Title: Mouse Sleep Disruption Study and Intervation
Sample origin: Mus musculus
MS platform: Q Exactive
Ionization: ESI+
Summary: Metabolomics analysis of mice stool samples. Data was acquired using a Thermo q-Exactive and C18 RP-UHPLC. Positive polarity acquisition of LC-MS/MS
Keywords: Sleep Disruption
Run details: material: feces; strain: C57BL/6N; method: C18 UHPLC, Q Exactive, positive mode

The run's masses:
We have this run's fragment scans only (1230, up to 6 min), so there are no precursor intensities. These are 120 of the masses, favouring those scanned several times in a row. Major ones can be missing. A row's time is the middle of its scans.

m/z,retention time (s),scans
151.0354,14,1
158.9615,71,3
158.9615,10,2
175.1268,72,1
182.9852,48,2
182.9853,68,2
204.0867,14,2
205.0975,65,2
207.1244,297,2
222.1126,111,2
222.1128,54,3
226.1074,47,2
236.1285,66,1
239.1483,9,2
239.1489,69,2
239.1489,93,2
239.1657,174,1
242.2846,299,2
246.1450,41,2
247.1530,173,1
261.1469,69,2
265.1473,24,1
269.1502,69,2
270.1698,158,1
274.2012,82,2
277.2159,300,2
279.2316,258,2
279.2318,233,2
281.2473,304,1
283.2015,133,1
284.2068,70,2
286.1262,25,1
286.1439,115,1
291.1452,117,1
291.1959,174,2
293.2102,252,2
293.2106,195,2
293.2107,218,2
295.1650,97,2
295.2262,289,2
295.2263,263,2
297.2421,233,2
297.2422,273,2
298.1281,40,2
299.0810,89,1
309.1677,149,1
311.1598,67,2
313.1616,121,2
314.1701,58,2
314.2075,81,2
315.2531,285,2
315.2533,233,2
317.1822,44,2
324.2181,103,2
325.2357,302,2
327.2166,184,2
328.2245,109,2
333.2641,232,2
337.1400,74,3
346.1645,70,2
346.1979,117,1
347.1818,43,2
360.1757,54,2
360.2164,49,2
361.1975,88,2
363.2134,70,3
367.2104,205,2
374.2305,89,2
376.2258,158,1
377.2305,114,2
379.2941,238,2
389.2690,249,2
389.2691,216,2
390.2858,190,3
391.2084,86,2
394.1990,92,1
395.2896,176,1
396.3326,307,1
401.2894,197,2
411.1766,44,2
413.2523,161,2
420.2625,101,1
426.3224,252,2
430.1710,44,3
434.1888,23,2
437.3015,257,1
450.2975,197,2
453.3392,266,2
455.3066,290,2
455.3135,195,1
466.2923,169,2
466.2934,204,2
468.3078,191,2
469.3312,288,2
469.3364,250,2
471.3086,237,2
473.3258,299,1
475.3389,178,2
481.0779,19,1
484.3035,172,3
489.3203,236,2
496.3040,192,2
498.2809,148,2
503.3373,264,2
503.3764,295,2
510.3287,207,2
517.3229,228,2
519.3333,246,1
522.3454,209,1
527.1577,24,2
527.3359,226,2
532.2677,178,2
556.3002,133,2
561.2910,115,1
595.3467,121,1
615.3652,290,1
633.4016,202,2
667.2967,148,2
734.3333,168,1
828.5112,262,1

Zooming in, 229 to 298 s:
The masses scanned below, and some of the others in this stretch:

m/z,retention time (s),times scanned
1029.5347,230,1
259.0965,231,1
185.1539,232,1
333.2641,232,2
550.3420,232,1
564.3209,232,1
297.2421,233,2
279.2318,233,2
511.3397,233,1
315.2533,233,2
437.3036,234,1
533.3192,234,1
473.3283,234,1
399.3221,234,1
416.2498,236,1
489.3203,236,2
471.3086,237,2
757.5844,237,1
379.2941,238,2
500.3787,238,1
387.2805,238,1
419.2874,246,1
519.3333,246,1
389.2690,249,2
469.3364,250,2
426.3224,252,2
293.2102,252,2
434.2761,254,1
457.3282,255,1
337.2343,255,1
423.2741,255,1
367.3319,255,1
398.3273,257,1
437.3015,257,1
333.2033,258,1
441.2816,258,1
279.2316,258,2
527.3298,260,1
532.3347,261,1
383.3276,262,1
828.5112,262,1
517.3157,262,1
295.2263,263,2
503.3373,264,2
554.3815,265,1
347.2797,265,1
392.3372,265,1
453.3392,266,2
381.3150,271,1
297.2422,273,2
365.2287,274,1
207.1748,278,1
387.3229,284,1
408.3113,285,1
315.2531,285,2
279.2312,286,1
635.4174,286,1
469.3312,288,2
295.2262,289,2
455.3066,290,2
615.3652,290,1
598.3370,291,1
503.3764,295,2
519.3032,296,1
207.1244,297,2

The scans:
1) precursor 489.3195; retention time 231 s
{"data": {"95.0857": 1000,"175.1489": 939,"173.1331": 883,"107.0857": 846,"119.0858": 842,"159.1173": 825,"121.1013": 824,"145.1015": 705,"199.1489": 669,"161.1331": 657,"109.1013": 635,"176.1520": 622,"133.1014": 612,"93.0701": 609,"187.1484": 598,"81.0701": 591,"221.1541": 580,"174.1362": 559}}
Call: Best ion formula, uncertain: C29H45O6+. A better scan would help confirm this.
Ranked candidates for C29H44O6 [M+H]+:
- CC1(C)CCC2(C(=O)O)CCC3=C(CCC4C3(C)CCC3C4(C)CC(O)C(O)C3(C)C(=O)O)C2C1, p=27%
- not listed, p=73%
Assigned peaks:
- 221.1541 C14H21O2+
- 199.1489 C15H19+
- 187.1484 C14H19+
- 175.1489 C13H19+
- 173.1331 C13H17+
- 161.1331 C12H17+
- 159.1173 C12H15+
- 145.1015 C11H13+
- 133.1014 C10H13+
- 121.1013 C9H13+
- 119.0858 C9H11+
- 109.1013 C8H13+
- 107.0857 C8H11+
- 95.0857 C7H11+
- 93.0701 C7H9+
- 81.0701 C6H9+

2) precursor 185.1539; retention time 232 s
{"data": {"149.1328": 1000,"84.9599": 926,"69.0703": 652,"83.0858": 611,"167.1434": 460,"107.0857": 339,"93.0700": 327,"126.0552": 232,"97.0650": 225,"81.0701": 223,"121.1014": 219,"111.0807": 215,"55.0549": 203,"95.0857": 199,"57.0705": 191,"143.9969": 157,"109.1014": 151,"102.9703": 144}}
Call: [M+H]+ of C11H20O2; probably delta-Undecalactone, CCCCCCC1CCCC(=O)O1 or a near isomer.
Ranked candidates:
- delta-Undecalactone, CCCCCCC1CCCC(=O)O1 as [M+H]+, p=16%
- 11-hydroxyundecanoic acid, O=C(O)CCCCCCCCCCO as [M+H-H2O]+, p=6%
- CCCCCCC1(C)CCC(=O)O1 as [M+H]+, p=4%
- not listed, p=74%
Assigned peaks:
- 167.1434 C11H19O+ (loss of H2O)
- 149.1328 C11H17+ (loss of 2 H2O)
- 121.1014 C9H13+
- 111.0807 C7H11O+ (loss of C4H10O)
- 109.1014 C8H13+ (loss of C3H8O2)
- 107.0857 C8H11+
- 97.0650 C6H9O+ (loss of C5H12O)
- 95.0857 C7H11+ (loss of C4H10O2)
- 93.0700 C7H9+
- 83.0858 C6H11+ (loss of C5H10O2)
- 81.0701 C6H9+ (loss of C5H12O2)
- 69.0703 C5H9+ (loss of C6H12O2)
- 57.0705 C4H9+ (loss of C7H12O2)
- 55.0549 C4H7+ (loss of C7H14O2)

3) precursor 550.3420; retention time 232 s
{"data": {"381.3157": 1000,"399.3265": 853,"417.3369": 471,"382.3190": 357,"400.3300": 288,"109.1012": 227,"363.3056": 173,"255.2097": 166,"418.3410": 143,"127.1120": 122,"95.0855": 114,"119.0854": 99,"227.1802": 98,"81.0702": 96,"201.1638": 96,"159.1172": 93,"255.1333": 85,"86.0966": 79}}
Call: Ion C27H52NO8S+, likely [M+NH4]+ of C27H48O8S; structure open.

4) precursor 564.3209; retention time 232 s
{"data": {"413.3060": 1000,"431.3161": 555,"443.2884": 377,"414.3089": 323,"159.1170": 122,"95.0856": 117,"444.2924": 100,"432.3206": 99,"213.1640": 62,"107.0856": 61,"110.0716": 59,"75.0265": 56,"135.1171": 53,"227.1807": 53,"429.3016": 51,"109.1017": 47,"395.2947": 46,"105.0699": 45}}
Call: Best ion formula, uncertain: C27H50NO9S+.

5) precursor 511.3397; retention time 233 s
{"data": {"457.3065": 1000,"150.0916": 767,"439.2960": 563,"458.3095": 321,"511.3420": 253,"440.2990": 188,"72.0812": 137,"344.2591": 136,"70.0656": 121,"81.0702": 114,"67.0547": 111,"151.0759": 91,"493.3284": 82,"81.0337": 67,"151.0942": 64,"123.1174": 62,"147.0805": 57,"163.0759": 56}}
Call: Ion C27H47N2O7+, likely [M+H]+ of C27H46N2O7; structure open. A better scan would help confirm this.
Assigned peaks:
- 511.3420 precursor
- 493.3284 C27H45N2O6+ (loss of H2O)
- 457.3065 C27H41N2O4+ (loss of 3 H2O)
- 439.2960 C27H39N2O3+
- 344.2591 C22H34NO2+ (loss of C5H13NO5)
- 163.0759 C10H11O2+
- 151.0759 C9H11O2+
- 150.0916 C9H12NO+
- 147.0805 C10H11O+
- 123.1174 C9H15+
- 81.0702 C6H9+
- 81.0337 C5H5O+
- 72.0812 C4H10N+
- 70.0656 C4H8N+
- 67.0547 C5H7+

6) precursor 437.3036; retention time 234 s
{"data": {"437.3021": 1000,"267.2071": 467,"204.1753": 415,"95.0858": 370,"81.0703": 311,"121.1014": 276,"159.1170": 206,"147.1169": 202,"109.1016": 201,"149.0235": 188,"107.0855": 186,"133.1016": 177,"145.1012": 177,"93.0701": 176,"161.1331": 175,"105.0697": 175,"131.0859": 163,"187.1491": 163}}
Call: Small ions: 161.1331 C12H17+, 159.1170 C12H15+, 147.1169 C11H15+, 145.1012 C11H13+, 133.1016 C10H13+, 131.0859 C10H11+, 121.1014 C9H13+, 109.1016 C8H13+, 107.0855 C8H11+, 105.0697 C8H9+, 95.0858 C7H11+, 93.0701 C7H9+, 81.0703 C6H9+. Tentative formulas, best first: C24H41N2O5+, score 0.26.

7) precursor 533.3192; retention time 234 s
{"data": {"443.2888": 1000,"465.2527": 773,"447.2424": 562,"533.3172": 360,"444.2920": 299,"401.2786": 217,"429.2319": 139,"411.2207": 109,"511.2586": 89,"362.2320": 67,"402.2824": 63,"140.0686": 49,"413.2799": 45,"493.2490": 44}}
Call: Comes out with scan 5, and together they fit one molecule, C27H46N2O7, as [M+H]+ there and [M+Na]+ here. The ion is then C27H46N2NaO7+.

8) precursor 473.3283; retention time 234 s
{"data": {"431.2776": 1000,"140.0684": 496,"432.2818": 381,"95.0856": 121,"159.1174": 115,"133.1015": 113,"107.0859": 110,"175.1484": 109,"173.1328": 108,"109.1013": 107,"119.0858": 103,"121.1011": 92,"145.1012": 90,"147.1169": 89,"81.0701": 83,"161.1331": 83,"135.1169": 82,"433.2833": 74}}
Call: Ion C29H45O5+, likely [M+H]+ of C29H44O5; structure open.
Assigned peaks:
- 431.2776 C26H39O5+ (loss of C3H6)
- 175.1484 C13H19+
- 173.1328 C13H17+
- 161.1331 C12H17+
- 159.1174 C12H15+
- 147.1169 C11H15+
- 145.1012 C11H13+
- 135.1169 C10H15+
- 133.1015 C10H13+
- 121.1011 C9H13+
- 119.0858 C9H11+
- 109.1013 C8H13+
- 107.0859 C8H11+
- 95.0856 C7H11+
- 81.0701 C6H9+

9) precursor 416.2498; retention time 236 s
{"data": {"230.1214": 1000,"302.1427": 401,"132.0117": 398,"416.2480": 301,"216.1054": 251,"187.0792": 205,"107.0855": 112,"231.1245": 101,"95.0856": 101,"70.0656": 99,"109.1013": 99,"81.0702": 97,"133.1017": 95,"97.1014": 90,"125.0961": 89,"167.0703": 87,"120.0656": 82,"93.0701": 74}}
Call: Small ions: 133.1017 C10H13+, 120.0656 C4H10NO3+, 109.1013 C8H13+, 107.0855 C8H11+, 97.1014 C7H13+, 95.0856 C7H11+, 93.0701 C7H9+, 81.0702 C6H9+, 70.0656 C4H8N+.

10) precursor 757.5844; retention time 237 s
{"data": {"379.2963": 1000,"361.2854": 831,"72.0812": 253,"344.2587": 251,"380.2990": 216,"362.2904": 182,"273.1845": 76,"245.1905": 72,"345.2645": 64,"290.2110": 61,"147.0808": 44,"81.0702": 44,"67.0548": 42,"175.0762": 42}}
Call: Best ion formula, uncertain: C44H77N4O6+.
Assigned peaks:
- 379.2963 C22H39N2O3+
- 361.2854 C22H37N2O2+
- 344.2587 C22H34NO2+
- 290.2110 C18H28NO2+
- 273.1845 C18H25O2+
- 245.1905 C17H25O+
- 175.0762 C11H11O2+
- 147.0808 C10H11O+
- 81.0702 C6H9+
- 72.0812 C4H10N+
- 67.0548 C5H7+

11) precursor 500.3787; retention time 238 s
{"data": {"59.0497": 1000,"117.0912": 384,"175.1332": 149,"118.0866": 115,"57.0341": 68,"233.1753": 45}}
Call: [M+NH4]+ of C24H50O9, probably PPG (8), CC(O)COC(C)COC(C)COC(C)COC(C)COC(C)COC(C)COC(C)CO. Likely class: Organooxygen compounds.
Ranked candidates for C24H50O9 [M+NH4]+:
- PPG (8), CC(O)COC(C)COC(C)COC(C)COC(C)COC(C)COC(C)COC(C)CO, p=72%
- CC(O)COC(C)COC(C)COC(C)COCC(C)OCC(C)OCC(C)OCC(C)O, p=6%
- not listed, p=22%
Assigned peaks:
- 233.1753 C12H25O4+
- 175.1332 C9H19O3+
- 117.0912 C6H13O2+
- 59.0497 C3H7O+
- 57.0341 C3H5O+

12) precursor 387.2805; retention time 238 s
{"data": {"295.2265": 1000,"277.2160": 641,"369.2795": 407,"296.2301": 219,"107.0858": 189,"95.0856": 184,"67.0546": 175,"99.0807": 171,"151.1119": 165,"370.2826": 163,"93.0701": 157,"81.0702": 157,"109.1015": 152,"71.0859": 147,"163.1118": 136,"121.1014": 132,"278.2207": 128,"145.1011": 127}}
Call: Small ions: 145.1011 C11H13+, 121.1014 C9H13+, 109.1015 C8H13+, 107.0858 C8H11+, 95.0856 C7H11+, 93.0701 C7H9+, 81.0702 C6H9+, 71.0859 C5H11+, 67.0546 C5H7+.

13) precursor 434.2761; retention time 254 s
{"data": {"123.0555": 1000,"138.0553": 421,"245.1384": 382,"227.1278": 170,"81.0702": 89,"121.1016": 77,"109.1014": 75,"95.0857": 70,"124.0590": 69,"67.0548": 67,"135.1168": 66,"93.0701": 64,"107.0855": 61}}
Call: Best ion formula, uncertain: C21H40NO8+. A better scan would help confirm this.

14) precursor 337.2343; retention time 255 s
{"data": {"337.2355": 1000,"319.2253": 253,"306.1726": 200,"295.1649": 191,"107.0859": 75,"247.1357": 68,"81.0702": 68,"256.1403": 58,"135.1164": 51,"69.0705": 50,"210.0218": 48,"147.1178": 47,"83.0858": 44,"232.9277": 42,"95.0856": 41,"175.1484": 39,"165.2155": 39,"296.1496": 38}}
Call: Ion C18H34NaO4+, likely [M+Na]+ of C18H34O4; structure open. A better scan would help confirm this.
Assigned peaks:
- 337.2355 precursor
- 319.2253 C18H32NaO3+ (loss of H2O)
- 175.1484 C13H19+
- 147.1178 C11H15+
- 135.1164 C10H15+
- 107.0859 C8H11+
- 95.0856 C7H11+
- 83.0858 C6H11+
- 81.0702 C6H9+
- 69.0705 C5H9+

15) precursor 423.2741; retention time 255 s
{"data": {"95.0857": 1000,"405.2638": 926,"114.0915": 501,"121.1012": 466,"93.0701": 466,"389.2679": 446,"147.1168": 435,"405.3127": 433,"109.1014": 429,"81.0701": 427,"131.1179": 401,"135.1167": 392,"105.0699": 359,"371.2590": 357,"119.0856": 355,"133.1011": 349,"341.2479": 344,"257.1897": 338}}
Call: Ion C24H39O6+, likely [M+H]+ of C24H38O6; structure open.
Assigned peaks:
- 405.2638 C24H37O5+ (loss of H2O)
- 341.2479 C23H33O2+
- 257.1897 C18H25O+ (loss of C6H14O5)
- 147.1168 C11H15+
- 135.1167 C10H15+
- 133.1011 C10H13+
- 121.1012 C9H13+
- 119.0856 C9H11+
- 109.1014 C8H13+
- 105.0699 C8H9+
- 95.0857 C7H11+
- 93.0701 C7H9+
- 81.0701 C6H9+

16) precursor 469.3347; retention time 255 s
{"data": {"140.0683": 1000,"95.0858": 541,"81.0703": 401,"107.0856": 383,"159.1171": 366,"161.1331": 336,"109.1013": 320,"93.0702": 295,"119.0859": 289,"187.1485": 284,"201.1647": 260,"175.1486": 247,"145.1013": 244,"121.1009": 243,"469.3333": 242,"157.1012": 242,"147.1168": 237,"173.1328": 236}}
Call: Ion formula C30H45O4+; adduct and structure open. A better scan would help confirm this.
Assigned peaks:
- 469.3333 precursor
- 201.1647 C15H21+
- 187.1485 C14H19+
- 175.1486 C13H19+
- 173.1328 C13H17+
- 161.1331 C12H17+
- 159.1171 C12H15+
- 157.1012 C12H13+
- 147.1168 C11H15+
- 145.1013 C11H13+
- 121.1009 C9H13+
- 119.0859 C9H11+
- 109.1013 C8H13+
- 107.0856 C8H11+
- 95.0858 C7H11+
- 93.0702 C7H9+
- 81.0703 C6H9+

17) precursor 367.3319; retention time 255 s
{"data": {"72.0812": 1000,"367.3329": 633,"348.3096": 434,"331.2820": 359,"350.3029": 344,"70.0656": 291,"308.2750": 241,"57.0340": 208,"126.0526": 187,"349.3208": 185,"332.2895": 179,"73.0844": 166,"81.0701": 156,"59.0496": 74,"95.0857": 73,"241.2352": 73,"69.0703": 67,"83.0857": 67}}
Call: Ion C22H43N2O2+, likely [M+H]+ of C22H42N2O2; structure open.

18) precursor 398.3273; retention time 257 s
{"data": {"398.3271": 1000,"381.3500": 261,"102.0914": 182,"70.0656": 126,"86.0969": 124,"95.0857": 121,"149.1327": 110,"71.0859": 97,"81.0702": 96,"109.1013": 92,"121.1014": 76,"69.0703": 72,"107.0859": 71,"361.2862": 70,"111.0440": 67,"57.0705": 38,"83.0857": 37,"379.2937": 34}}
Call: Ion formula C23H44NO4+; adduct and structure open. A better scan would help confirm this.
Assigned peaks:
- 398.3271 precursor
- 149.1327 C11H17+
- 121.1014 C9H13+
- 111.0440 C6H7O2+
- 109.1013 C8H13+
- 107.0859 C8H11+
- 102.0914 C5H12NO+
- 95.0857 C7H11+
- 86.0969 C5H12N+
- 83.0857 C6H11+
- 81.0702 C6H9+
- 71.0859 C5H11+
- 70.0656 C4H8N+
- 69.0703 C5H9+
- 57.0705 C4H9+

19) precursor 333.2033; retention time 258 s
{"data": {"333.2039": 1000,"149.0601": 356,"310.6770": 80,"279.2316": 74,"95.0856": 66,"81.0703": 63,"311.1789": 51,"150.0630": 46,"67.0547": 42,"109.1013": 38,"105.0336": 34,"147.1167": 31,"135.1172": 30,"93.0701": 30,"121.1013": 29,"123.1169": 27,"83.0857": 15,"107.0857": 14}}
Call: Ion C18H30NaO4+, likely [M+Na]+ of C18H30O4; structure open.
Assigned peaks:
- 333.2039 precursor
- 149.0601 C9H9O2+
- 147.1167 C11H15+ (loss of C7H15NaO4)
- 135.1172 C10H15+ (loss of C8H15NaO4)
- 123.1169 C9H15+
- 121.1013 C9H13+
- 109.1013 C8H13+
- 107.0857 C8H11+
- 105.0336 C7H5O+
- 95.0856 C7H11+
- 93.0701 C7H9+
- 83.0857 C6H11+
- 81.0703 C6H9+
- 67.0547 C5H7+

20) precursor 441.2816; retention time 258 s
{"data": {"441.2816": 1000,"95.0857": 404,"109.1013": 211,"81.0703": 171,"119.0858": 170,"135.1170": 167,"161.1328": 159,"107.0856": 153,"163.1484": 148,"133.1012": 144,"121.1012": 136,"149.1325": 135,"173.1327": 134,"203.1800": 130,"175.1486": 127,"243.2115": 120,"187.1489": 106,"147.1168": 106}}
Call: Small ions: 173.1327 C13H17+, 163.1484 C12H19+, 161.1328 C12H17+, 149.1325 C11H17+, 147.1168 C11H15+, 135.1170 C10H15+, 133.1012 C10H13+, 121.1012 C9H13+, 119.0858 C9H11+, 109.1013 C8H13+, 107.0856 C8H11+, 95.0857 C7H11+, 81.0703 C6H9+. Tentative formulas, best first: C31H37O2+, score 0.16.

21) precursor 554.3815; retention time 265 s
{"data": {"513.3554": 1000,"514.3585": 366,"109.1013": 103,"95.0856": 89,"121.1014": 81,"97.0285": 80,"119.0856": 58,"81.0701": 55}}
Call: Small ions: 121.1014 C9H13+, 119.0856 C9H11+, 109.1013 C8H13+, 95.0856 C7H11+, 81.0701 C6H9+.

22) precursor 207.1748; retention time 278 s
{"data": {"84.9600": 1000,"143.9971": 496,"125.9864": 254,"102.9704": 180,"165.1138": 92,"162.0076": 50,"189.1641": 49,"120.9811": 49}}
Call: Best ion formula, uncertain: C14H23O+. The call may need more than this one scan. Much of the strong signal is not assigned to this ion.

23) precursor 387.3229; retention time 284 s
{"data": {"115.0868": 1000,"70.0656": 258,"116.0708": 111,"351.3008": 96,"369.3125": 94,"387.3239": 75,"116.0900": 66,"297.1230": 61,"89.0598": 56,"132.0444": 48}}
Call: [M+H]+ of C21H42N2O4; a weak lead is 3-hydroxyhexadecanoyl ornithine, CCCCCCCCCCCCCC(O)CC(=O)NC(CCCN)C(=O)O or something close to it. Likely class: Carboxylic acids and derivatives.
Assigned peaks:
- 387.3239 precursor
- 369.3125 C21H41N2O3+ (loss of H2O)
- 351.3008 C21H39N2O2+ (loss of 2 H2O)
- 132.0444 C8H6NO+
- 116.0708 C5H10NO2+
- 115.0868 C5H11N2O+
- 70.0656 C4H8N+

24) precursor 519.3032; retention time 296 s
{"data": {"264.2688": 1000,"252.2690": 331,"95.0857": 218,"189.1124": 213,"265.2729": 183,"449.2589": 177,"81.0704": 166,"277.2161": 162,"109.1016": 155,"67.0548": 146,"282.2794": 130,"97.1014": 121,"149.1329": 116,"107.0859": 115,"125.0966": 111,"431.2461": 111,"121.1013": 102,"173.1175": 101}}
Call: Small ions: 149.1329 C11H17+, 125.0966 C8H13O+, 121.1013 C9H13+, 109.1016 C8H13+, 107.0859 C8H11+, 97.1014 C7H13+, 95.0857 C7H11+, 81.0704 C6H9+, 67.0548 C5H7+.

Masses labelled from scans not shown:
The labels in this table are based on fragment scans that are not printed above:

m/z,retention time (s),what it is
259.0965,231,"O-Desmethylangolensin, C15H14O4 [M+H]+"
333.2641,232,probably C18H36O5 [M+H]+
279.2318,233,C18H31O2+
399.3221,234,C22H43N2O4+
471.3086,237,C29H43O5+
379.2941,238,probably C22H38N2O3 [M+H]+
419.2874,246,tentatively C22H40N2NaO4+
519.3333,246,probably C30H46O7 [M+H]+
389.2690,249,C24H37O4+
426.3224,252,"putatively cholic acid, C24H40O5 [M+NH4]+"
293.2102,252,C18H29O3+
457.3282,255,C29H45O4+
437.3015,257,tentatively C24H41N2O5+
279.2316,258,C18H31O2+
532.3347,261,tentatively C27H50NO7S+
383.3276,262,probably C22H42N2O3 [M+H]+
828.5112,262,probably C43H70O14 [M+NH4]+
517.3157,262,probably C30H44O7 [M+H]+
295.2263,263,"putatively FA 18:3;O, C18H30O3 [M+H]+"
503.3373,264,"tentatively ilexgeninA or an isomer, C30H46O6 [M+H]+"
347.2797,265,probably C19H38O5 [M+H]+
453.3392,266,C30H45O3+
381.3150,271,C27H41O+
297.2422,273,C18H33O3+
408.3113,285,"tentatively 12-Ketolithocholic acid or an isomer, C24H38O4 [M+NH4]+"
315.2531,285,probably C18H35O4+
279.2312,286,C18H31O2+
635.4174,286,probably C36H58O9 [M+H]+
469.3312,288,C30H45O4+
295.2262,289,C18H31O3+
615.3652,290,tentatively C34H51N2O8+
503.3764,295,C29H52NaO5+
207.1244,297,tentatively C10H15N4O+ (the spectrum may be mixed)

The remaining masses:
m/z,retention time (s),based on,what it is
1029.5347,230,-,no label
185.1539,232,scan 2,"likely delta-Undecalactone or an isomer, C11H20O2 [M+H]+"
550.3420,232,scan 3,probably C27H48O8S [M+NH4]+
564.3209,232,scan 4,tentatively C27H50NO9S+
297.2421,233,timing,probably [M+H-2H2O]+ of the molecule that gives 333.2641 (C18H36O5)
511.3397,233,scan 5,probably C27H46N2O7 [M+H]+
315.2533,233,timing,probably [M+H-H2O]+ of the molecule that gives 333.2641 (C18H36O5)
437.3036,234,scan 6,no label
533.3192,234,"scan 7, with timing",probably [M+Na]+ of the molecule that gives 511.3397 (C27H46N2O7)
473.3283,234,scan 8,probably C29H44O5 [M+H]+
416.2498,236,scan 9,no label
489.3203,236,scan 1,tentatively C29H45O6+
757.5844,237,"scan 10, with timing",probably [2M+H]+ of the molecule that gives 379.2941 (C22H38N2O3)
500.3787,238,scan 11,"likely PPG (8), C24H50O9 [M+NH4]+, usually a lab contaminant"
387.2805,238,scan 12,no label
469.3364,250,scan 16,probably C30H45O4+
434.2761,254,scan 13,tentatively C21H40NO8+
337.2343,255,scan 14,probably C18H34O4 [M+Na]+
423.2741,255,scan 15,probably C24H38O6 [M+H]+
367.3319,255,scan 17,probably C22H42N2O2 [M+H]+
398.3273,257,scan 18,probably C23H44NO4+
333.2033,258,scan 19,probably C18H30O4 [M+Na]+
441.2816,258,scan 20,no label
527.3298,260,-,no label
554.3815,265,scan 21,no label
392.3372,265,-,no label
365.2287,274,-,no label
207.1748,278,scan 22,tentatively C14H23O+ (the spectrum may be mixed)
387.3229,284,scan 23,"tentatively 3-hydroxyhexadecanoyl ornithine or an isomer, C21H42N2O4 [M+H]+"
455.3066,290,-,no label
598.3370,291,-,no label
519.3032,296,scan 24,no label

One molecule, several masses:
- At 232 s, 3 masses probably come from one molecule, C18H36O5: 333.2641 [M+H]+, 315.2533 [M+H-H2O]+ and 297.2421 [M+H-2H2O]+.
- At 233 s, 2 masses probably come from one molecule, C27H46N2O7: 511.3397 [M+H]+ and 533.3192 [M+Na]+.
- At 238 s, 2 masses probably come from one molecule, C22H38N2O3: 379.2941 [M+H]+ and 757.5844 [2M+H]+.